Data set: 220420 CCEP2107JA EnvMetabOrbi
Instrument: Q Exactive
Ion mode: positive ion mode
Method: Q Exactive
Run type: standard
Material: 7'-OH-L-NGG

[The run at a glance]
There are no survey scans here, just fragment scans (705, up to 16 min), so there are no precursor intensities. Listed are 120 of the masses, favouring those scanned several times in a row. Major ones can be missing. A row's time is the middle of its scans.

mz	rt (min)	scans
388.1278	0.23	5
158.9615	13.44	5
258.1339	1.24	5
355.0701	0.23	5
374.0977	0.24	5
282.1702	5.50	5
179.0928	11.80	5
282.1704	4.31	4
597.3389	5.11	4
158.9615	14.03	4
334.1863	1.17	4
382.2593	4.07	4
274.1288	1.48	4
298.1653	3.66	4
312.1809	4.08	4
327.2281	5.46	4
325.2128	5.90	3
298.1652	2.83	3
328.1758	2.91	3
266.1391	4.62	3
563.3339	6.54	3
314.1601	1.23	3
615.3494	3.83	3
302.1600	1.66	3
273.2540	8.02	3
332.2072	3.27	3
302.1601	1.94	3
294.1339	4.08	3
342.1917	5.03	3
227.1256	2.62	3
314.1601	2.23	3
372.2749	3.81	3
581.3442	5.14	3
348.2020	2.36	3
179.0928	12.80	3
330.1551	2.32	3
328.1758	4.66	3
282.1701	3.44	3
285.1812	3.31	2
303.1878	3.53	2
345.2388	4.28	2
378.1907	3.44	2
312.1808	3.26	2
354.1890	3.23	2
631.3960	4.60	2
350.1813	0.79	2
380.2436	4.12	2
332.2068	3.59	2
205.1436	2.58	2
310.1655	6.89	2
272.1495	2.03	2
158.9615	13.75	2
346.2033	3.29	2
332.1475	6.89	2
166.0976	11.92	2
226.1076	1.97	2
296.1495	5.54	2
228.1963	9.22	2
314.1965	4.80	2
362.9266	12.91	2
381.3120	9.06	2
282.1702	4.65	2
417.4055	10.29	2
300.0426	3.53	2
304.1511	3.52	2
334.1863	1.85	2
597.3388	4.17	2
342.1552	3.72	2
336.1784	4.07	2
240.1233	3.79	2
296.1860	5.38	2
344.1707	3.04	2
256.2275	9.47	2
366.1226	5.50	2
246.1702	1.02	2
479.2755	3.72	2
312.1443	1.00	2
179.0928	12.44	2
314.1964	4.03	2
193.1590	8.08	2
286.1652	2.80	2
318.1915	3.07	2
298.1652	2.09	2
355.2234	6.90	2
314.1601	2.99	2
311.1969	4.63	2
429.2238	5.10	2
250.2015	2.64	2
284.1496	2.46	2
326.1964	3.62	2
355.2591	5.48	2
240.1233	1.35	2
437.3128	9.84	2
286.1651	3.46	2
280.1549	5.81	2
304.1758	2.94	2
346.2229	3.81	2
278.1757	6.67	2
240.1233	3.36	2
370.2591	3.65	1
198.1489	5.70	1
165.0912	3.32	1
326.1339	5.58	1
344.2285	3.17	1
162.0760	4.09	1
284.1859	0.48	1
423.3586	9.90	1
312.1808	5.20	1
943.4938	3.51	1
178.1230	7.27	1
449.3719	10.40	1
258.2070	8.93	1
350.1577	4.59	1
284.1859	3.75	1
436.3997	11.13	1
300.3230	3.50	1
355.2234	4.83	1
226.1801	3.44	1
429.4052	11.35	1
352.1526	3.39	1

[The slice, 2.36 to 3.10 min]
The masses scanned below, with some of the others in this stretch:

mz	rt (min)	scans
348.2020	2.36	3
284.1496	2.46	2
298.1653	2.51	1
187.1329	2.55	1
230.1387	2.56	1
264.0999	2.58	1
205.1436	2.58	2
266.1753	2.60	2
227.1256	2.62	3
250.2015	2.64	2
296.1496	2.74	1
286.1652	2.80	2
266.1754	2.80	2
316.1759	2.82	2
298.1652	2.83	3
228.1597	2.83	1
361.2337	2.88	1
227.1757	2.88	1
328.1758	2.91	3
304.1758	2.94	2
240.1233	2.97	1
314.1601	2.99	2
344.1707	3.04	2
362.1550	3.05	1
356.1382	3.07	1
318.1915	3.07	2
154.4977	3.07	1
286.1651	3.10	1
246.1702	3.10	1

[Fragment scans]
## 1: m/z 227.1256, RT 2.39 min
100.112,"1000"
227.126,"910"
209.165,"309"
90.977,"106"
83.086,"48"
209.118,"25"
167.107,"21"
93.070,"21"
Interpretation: Tentative composition C10H20NaO4+. The call may need more than this one scan. Some main peaks are unassigned, so the spectrum may be mixed.

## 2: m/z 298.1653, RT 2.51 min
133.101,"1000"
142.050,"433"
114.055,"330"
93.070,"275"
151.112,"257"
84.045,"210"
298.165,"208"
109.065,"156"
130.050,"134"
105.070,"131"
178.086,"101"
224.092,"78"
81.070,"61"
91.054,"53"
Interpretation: Ion formula C15H24NO5+; adduct and structure open. Estimated probability 1.00.
Peaks:
  298.165: precursor
  224.092: C11H14NO4+
  178.086: C10H12NO2+
  151.112: C10H15O+
  142.050: C6H8NO3+
  133.101: C10H13+
  114.055: C5H8NO2+
  109.065: C7H9O+
  105.070: C8H9+
  93.070: C7H9+
  91.054: C7H7+
  84.045: C4H6NO+
  81.070: C6H9+

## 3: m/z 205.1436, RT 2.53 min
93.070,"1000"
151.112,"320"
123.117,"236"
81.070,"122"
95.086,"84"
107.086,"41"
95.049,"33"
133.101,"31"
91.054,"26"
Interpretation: Ion formula C10H21O4+; adduct and structure open. Estimated probability 1.00.
Peaks:
  151.112: C10H15O+
  123.117: C9H15+
  107.086: C8H11+
  95.086: C7H11+
  93.070: C7H9+
  81.070: C6H9+

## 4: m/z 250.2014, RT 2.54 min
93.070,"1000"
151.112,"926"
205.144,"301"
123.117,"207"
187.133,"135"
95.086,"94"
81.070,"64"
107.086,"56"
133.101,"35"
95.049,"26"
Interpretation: Tentative composition C12H28NO4+. Estimated probability 0.81.
Peaks:
  205.144: C10H21O4+
  187.133: C10H19O3+
  151.112: C10H15O+
  123.117: C9H15+
  107.086: C8H11+
  95.086: C7H11+
  93.070: C7H9+
  81.070: C6H9+

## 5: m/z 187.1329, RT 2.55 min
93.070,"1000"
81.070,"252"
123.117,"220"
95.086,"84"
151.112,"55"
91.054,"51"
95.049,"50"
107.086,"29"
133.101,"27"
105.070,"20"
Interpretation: Ion formula C10H19O3+; adduct and structure open. Estimated probability 1.00.
Peaks:
  151.112: C10H15O+
  123.117: C9H15+
  95.086: C7H11+
  95.049: C6H7O+
  93.070: C7H9+
  91.054: C7H7+
  81.070: C6H9+

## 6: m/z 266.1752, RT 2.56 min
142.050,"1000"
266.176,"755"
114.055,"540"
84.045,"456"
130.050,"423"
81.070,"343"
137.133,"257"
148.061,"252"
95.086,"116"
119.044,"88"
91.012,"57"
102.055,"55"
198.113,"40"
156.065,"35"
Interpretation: Ion formula C15H24NO3+; adduct and structure open. Estimated probability 1.00.
Peaks:
  266.176: precursor
  198.113: C10H16NO3+
  142.050: C6H8NO3+
  137.133: C10H17+
  114.055: C5H8NO2+
  102.055: C4H8NO2+
  95.086: C7H11+
  84.045: C4H6NO+
  81.070: C6H9+

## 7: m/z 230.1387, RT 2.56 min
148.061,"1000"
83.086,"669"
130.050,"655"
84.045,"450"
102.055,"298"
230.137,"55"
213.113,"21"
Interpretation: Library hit: O=C(O)CCC(NC1CCCCC1)C(=O)O; C11H19NO4; [M+H]+. No standard was run, so an isomer is possible.
Peaks:
  230.137: precursor
  148.061: C5H10NO4+ (piece *NC(CCC(=O)O)C(=O)O)
  102.055: C4H8NO2+
  84.045: C4H6NO+
  83.086: C6H11+ (piece *C1CCCCC1)

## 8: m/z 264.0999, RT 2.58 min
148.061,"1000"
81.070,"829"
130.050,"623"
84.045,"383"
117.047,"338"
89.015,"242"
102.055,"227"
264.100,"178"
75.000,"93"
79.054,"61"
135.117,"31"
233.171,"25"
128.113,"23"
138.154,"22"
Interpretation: Low-mass fragments fit 148.061 C5H10NO4+, 102.055 C4H8NO2+, 84.045 C4H6NO+, 81.070 C6H9+, 79.054 C6H7+. Often a marker: 84.045 (glutamate or glutamine fragment); isomers are possible.

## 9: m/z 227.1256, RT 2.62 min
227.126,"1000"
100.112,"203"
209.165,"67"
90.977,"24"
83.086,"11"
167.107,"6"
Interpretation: Ion formula C10H20NaO4+; adduct and structure open. This ion alone may not settle the call.

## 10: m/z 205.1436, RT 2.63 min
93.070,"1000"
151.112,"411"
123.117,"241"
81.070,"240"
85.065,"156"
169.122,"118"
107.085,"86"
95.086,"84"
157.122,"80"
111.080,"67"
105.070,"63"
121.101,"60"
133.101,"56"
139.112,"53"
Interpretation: Ion C10H21O4+, likely [M+H]+ of C10H20O4; structure open. Estimated probability 0.94.
Peaks:
  169.122: C10H17O2+
  157.122: C9H17O2+
  151.112: C10H15O+
  139.112: C9H15O+
  133.101: C10H13+
  123.117: C9H15+
  121.101: C9H13+
  111.080: C7H11O+
  107.085: C8H11+
  105.070: C8H9+
  95.086: C7H11+
  93.070: C7H9+
  85.065: C5H9O+
  81.070: C6H9+

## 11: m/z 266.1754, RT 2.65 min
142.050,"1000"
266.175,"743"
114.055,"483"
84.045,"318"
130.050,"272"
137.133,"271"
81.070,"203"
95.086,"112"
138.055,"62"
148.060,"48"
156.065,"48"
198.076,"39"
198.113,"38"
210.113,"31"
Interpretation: Ion C15H24NO3+, likely [M+H]+ of C15H23NO3; structure open. Estimated probability 0.88.
Chance of each structure:
  CC(C)=CCCC(C)=CCN1C(=O)CCC1C(=O)O as [M+H]+ (in silico), p=0.16
  N-geranyl-L-glutamic acid, CC(C)=CCCC(C)=CCNC(CCC(=O)O)C(=O)O as [M+H-H2O]+, p=0.09
  CC(C)=CCCC(C)=CCN1CC(C(=O)O)CC1=O as [M+H]+, p=0.04
  not listed, p=0.71
Peaks:
  266.175: precursor
  156.065: C7H10NO3+
  142.050: C6H8NO3+
  138.055: C7H8NO2+
  137.133: C10H17+
  114.055: C5H8NO2+
  95.086: C7H11+
  84.045: C4H6NO+
  81.070: C6H9+

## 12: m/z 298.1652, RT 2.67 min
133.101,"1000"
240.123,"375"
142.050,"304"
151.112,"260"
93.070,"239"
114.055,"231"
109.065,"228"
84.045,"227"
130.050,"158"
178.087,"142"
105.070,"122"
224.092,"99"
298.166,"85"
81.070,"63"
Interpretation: Ion formula C15H24NO5+; adduct and structure open. Estimated probability 1.00.
Peaks:
  298.166: precursor
  240.123: C12H18NO4+
  224.092: C11H14NO4+
  178.087: C10H12NO2+
  151.112: C10H15O+
  142.050: C6H8NO3+
  133.101: C10H13+
  114.055: C5H8NO2+
  109.065: C7H9O+
  105.070: C8H9+
  93.070: C7H9+
  84.045: C4H6NO+
  81.070: C6H9+

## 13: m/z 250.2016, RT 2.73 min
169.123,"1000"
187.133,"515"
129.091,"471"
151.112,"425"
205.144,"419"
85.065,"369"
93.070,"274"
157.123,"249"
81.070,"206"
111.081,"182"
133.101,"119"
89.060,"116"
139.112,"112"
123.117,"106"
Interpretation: Ion C12H28NO4+, likely [M+NH4]+ of C12H24O4; structure open. Estimated probability 0.87.
Peaks:
  205.144: C10H21O4+
  187.133: C10H19O3+
  169.123: C10H17O2+
  157.123: C9H17O2+
  151.112: C10H15O+
  139.112: C9H15O+
  133.101: C10H13+
  129.091: C7H13O2+
  123.117: C9H15+
  111.081: C7H11O+
  93.070: C7H9+
  89.060: C4H9O2+
  85.065: C5H9O+
  81.070: C6H9+

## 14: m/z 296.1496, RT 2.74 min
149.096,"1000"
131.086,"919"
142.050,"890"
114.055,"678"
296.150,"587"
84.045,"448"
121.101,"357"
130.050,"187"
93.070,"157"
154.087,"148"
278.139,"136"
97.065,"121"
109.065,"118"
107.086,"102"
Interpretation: Ion formula C15H22NO5+; adduct and structure open. Estimated probability 1.00.
Peaks:
  296.150: precursor
  278.139: C15H20NO4+
  154.087: C8H12NO2+
  149.096: C10H13O+
  142.050: C6H8NO3+
  131.086: C10H11+
  121.101: C9H13+
  114.055: C5H8NO2+
  109.065: C7H9O+
  107.086: C8H11+
  97.065: C6H9O+
  93.070: C7H9+
  84.045: C4H6NO+

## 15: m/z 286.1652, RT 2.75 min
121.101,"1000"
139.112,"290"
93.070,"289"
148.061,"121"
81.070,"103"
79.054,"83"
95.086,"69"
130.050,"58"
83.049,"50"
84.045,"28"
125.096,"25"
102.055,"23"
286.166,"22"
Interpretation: Ion formula C14H24NO5+; adduct and structure open. Estimated probability 1.00.
Peaks:
  286.166: precursor
  148.061: C5H10NO4+
  139.112: C9H15O+
  121.101: C9H13+
  95.086: C7H11+
  93.070: C7H9+
  83.049: C5H7O+
  81.070: C6H9+
  79.054: C6H7+

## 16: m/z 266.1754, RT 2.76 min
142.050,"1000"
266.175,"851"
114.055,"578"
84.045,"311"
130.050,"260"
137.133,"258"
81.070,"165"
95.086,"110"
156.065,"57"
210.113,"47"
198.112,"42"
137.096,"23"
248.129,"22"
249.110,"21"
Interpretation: Ion formula C15H24NO3+; adduct and structure open. Estimated probability 1.00.
Peaks:
  266.175: precursor
  210.113: C11H16NO3+
  198.112: C10H16NO3+
  156.065: C7H10NO3+
  142.050: C6H8NO3+
  137.133: C10H17+
  114.055: C5H8NO2+
  95.086: C7H11+
  84.045: C4H6NO+
  81.070: C6H9+

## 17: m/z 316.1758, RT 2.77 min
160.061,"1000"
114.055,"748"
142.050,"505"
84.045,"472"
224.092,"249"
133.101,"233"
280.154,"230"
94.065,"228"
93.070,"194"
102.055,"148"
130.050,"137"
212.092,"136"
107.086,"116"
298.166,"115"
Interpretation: Ion C15H26NO6+, likely [M+H]+ of C15H25NO6; structure open. Estimated probability 0.80. Class: Carboxylic acids and derivatives.
Peaks:
  298.166: C15H24NO5+
  280.154: C15H22NO4+
  212.092: C10H14NO4+
  160.061: C6H10NO4+
  142.050: C6H8NO3+
  133.101: C10H13+
  114.055: C5H8NO2+
  107.086: C8H11+
  102.055: C4H8NO2+
  94.065: C6H8N+
  93.070: C7H9+
  84.045: C4H6NO+

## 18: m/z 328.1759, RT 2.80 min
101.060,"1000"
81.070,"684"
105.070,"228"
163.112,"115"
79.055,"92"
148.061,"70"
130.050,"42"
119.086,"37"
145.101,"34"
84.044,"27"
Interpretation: Ion formula C16H26NO6+; adduct and structure open. Estimated probability 0.97.
Peaks:
  163.112: C11H15O+
  148.061: C5H10NO4+
  105.070: C8H9+
  101.060: C5H9O2+
  81.070: C6H9+
  79.055: C6H7+

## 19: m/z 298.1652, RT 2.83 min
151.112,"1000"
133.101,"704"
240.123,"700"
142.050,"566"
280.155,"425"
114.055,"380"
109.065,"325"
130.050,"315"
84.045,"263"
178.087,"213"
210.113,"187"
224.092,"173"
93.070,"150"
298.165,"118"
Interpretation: Ion formula C15H24NO5+; adduct and structure open. Estimated probability 1.00.
Peaks:
  298.165: precursor
  280.155: C15H22NO4+
  240.123: C12H18NO4+
  224.092: C11H14NO4+
  210.113: C11H16NO3+
  178.087: C10H12NO2+
  151.112: C10H15O+
  142.050: C6H8NO3+
  133.101: C10H13+
  114.055: C5H8NO2+
  109.065: C7H9O+
  93.070: C7H9+
  84.045: C4H6NO+

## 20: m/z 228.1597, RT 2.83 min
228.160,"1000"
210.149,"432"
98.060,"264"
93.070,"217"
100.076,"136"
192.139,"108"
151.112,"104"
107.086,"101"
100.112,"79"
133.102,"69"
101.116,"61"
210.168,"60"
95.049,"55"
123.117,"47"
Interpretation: Ion formula C12H22NO3+; adduct and structure open. Estimated probability 0.92.
Peaks:
  228.160: precursor
  210.149: C12H20NO2+
  192.139: C12H18NO+
  151.112: C10H15O+
  133.102: C10H13+
  123.117: C9H15+
  107.086: C8H11+
  100.112: C6H14N+
  100.076: C5H10NO+
  98.060: C5H8NO+
  95.049: C6H7O+
  93.070: C7H9+

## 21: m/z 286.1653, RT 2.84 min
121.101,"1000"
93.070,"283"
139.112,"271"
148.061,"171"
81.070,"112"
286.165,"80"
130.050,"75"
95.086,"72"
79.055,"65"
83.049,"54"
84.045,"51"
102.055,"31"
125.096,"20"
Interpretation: Ion formula C14H24NO5+; adduct and structure open. Estimated probability 1.00. Class: Carboxylic acids and derivatives.
Peaks:
  286.165: precursor
  148.061: C5H10NO4+
  139.112: C9H15O+
  121.101: C9H13+
  95.086: C7H11+
  93.070: C7H9+
  84.045: C4H6NO+
  83.049: C5H7O+
  81.070: C6H9+
  79.055: C6H7+

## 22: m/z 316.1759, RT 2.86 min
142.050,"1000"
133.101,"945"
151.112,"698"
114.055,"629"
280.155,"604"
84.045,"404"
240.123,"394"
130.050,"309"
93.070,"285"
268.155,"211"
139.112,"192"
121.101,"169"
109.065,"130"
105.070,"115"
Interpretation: Ion formula C15H26NO6+; adduct and structure open. Estimated probability 1.00.
Peaks:
  280.155: C15H22NO4+
  268.155: C14H22NO4+
  240.123: C12H18NO4+
  151.112: C10H15O+
  142.050: C6H8NO3+
  139.112: C9H15O+
  133.101: C10H13+
  121.101: C9H13+
  114.055: C5H8NO2+
  109.065: C7H9O+
  105.070: C8H9+
  93.070: C7H9+
  84.045: C4H6NO+

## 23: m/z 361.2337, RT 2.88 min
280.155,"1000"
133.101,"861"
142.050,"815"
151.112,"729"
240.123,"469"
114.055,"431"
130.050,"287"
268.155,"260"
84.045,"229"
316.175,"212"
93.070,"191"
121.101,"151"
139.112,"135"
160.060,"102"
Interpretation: Tentative composition C17H33N2O6+. Estimated probability 0.51.
Peaks:
  280.155: C15H22NO4+
  268.155: C14H22NO4+
  160.060: C6H10NO4+
  151.112: C10H15O+
  142.050: C6H8NO3+
  139.112: C9H15O+
  133.101: C10H13+
  121.101: C9H13+
  114.055: C5H8NO2+
  93.070: C7H9+
  84.045: C4H6NO+

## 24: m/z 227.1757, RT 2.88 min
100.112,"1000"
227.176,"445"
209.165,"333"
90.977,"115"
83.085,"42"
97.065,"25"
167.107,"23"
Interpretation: Ion formula C12H23N2O2+; adduct and structure open. Estimated probability 1.00.
Peaks:
  227.176: precursor
  209.165: C12H21N2O+
  100.112: C6H14N+
  83.085: C6H11+

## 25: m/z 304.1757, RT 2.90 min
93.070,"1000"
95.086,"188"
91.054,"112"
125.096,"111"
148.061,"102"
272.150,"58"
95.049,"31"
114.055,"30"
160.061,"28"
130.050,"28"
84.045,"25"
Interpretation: Ion formula C14H26NO6+; adduct and structure open. Estimated probability 0.99. Class: Carboxylic acids and derivatives.
Peaks:
  272.150: C13H22NO5+
  148.061: C5H10NO4+
  125.096: C8H13O+
  95.086: C7H11+
  93.070: C7H9+
  91.054: C7H7+

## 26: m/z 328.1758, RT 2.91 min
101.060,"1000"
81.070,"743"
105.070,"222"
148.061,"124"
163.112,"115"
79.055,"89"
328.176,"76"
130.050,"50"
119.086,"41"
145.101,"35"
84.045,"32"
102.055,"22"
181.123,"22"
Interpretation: Ion formula C16H26NO6+; adduct and structure open. Estimated probability 0.97.
Peaks:
  328.176: precursor
  163.112: C11H15O+
  148.061: C5H10NO4+
  119.086: C9H11+
  105.070: C8H9+
  101.060: C5H9O2+
  81.070: C6H9+
  79.055: C6H7+

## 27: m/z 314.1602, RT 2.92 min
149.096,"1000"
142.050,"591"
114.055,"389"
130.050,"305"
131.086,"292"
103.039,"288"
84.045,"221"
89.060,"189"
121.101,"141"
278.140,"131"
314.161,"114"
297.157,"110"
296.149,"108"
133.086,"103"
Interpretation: Ion formula C15H24NO6+; adduct and structure open. Estimated probability 1.00.
Peaks:
  314.161: precursor
  297.157: C15H23NO5+•
  296.149: C15H22NO5+
  278.140: C15H20NO4+
  149.096: C10H13O+
  142.050: C6H8NO3+
  133.086: C6H13O3+
  131.086: C10H11+
  121.101: C9H13+
  114.055: C5H8NO2+
  103.039: C4H7O3+
  89.060: C4H9O2+
  84.045: C4H6NO+

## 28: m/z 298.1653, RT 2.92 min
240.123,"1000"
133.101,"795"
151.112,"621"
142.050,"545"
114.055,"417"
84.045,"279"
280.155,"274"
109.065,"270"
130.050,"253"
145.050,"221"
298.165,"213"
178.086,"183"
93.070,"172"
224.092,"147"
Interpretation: Ion formula C15H24NO5+; adduct and structure open. Estimated probability 1.00.
Peaks:
  298.165: precursor
  280.155: C15H22NO4+
  240.123: C12H18NO4+
  224.092: C11H14NO4+
  178.086: C10H12NO2+
  151.112: C10H15O+
  145.050: C6H9O4+
  142.050: C6H8NO3+
  133.101: C10H13+
  114.055: C5H8NO2+
  109.065: C7H9O+
  93.070: C7H9+
  84.045: C4H6NO+

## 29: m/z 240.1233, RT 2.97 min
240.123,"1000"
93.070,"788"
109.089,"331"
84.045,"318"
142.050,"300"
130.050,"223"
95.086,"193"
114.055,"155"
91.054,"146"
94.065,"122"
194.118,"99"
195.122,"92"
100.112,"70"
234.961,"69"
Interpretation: Ion formula C12H18NO4+; adduct and structure open. Estimated probability 1.00. Class: Carboxylic acids and derivatives.
Peaks:
  240.123: precursor
  194.118: C11H16NO2+
  142.050: C6H8NO3+
  114.055: C5H8NO2+
  100.112: C6H14N+
  95.086: C7H11+
  94.065: C6H8N+
  93.070: C7H9+
  91.054: C7H7+
  84.045: C4H6NO+

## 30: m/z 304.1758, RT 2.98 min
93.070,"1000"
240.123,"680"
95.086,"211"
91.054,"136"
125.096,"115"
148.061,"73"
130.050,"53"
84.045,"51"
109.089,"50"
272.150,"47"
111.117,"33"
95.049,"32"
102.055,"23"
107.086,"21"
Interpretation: Ion formula C14H26NO6+; adduct and structure open. Estimated probability 0.99. Class: Carboxylic acids and derivatives.
Peaks:
  272.150: C13H22NO5+
  240.123: C12H18NO4+
  148.061: C5H10NO4+
  125.096: C8H13O+
  95.086: C7H11+
  93.070: C7H9+
  91.054: C7H7+
  84.045: C4H6NO+

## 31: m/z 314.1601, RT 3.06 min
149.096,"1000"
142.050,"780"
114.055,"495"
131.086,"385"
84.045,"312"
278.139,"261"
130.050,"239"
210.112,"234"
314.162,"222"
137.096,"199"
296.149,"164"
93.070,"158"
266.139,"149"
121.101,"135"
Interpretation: Ion formula C15H24NO6+; adduct and structure open. Estimated probability 1.00.
Peaks:
  314.162: precursor
  278.139: C15H20NO4+
  266.139: C14H20NO4+
  210.112: C11H16NO3+
  149.096: C10H13O+
  142.050: C6H8NO3+
  137.096: C9H13O+
  131.086: C10H11+
  121.101: C9H13+
  114.055: C5H8NO2+
  93.070: C7H9+
  84.045: C4H6NO+

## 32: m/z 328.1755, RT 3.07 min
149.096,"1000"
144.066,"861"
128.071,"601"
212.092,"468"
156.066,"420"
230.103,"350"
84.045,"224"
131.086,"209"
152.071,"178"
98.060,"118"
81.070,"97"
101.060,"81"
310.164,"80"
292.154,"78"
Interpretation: Ion formula C16H26NO6+; adduct and structure open. Estimated probability 0.99.
Peaks:
  292.154: C16H22NO4+
  230.103: C10H16NO5+
  212.092: C10H14NO4+
  156.066: C7H10NO3+
  152.071: C8H10NO2+
  149.096: C10H13O+
  144.066: C6H10NO3+
  131.086: C10H11+
  128.071: C6H10NO2+
  101.060: C5H9O2+
  98.060: C5H8NO+
  84.045: C4H6NO+
  81.070: C6H9+

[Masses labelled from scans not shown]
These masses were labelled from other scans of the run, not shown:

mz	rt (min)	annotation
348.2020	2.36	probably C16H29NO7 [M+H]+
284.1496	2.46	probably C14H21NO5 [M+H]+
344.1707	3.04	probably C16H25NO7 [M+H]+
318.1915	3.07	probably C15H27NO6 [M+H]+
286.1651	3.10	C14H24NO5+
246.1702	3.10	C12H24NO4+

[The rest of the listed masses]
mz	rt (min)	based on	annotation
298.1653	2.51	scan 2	C15H24NO5+
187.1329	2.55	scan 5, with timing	probably [M+H-H2O]+ of the molecule that gives 205.1436 (C10H20O4)
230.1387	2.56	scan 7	putatively O=C(O)CCC(NC1CCCCC1)C(=O)O, C11H19NO4 [M+H]+
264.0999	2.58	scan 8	unlabelled
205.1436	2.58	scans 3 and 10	probably C10H20O4 [M+H]+
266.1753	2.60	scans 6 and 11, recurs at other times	probably C15H23NO3 [M+H]+ (perhaps background, or a peak's tail)
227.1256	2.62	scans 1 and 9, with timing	probably [M+Na]+ of the molecule that gives 205.1436 (C10H20O4)
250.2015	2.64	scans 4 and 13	probably C12H24O4 [M+NH4]+
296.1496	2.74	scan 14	C15H22NO5+
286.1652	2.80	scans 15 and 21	C14H24NO5+
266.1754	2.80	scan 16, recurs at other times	C15H24NO3+ (perhaps background, or a peak's tail)
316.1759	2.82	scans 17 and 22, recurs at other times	probably C15H25NO6 [M+H]+ (perhaps background, or a peak's tail)
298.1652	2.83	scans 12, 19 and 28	C15H24NO5+
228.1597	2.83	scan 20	C12H22NO3+
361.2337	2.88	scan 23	tentatively C17H33N2O6+
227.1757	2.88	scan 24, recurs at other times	C12H23N2O2+ (perhaps background, or a peak's tail)
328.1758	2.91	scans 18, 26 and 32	C16H26NO6+
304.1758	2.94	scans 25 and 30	C14H26NO6+
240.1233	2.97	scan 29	C12H18NO4+
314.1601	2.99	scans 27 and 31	C15H24NO6+
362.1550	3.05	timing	probably [M+2Na-H]+ of the molecule that gives 318.1915 (C15H27NO6)
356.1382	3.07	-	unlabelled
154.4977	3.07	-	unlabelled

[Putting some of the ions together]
- At 2.58 min, 3 masses probably come from one molecule, C10H20O4: 205.1436 [M+H]+, 227.1256 [M+Na]+ and 187.1329 [M+H-H2O]+.
- At 3.07 min, 2 masses probably come from one molecule, C15H27NO6: 318.1915 [M+H]+ and 362.1550 [M+2Na-H]+.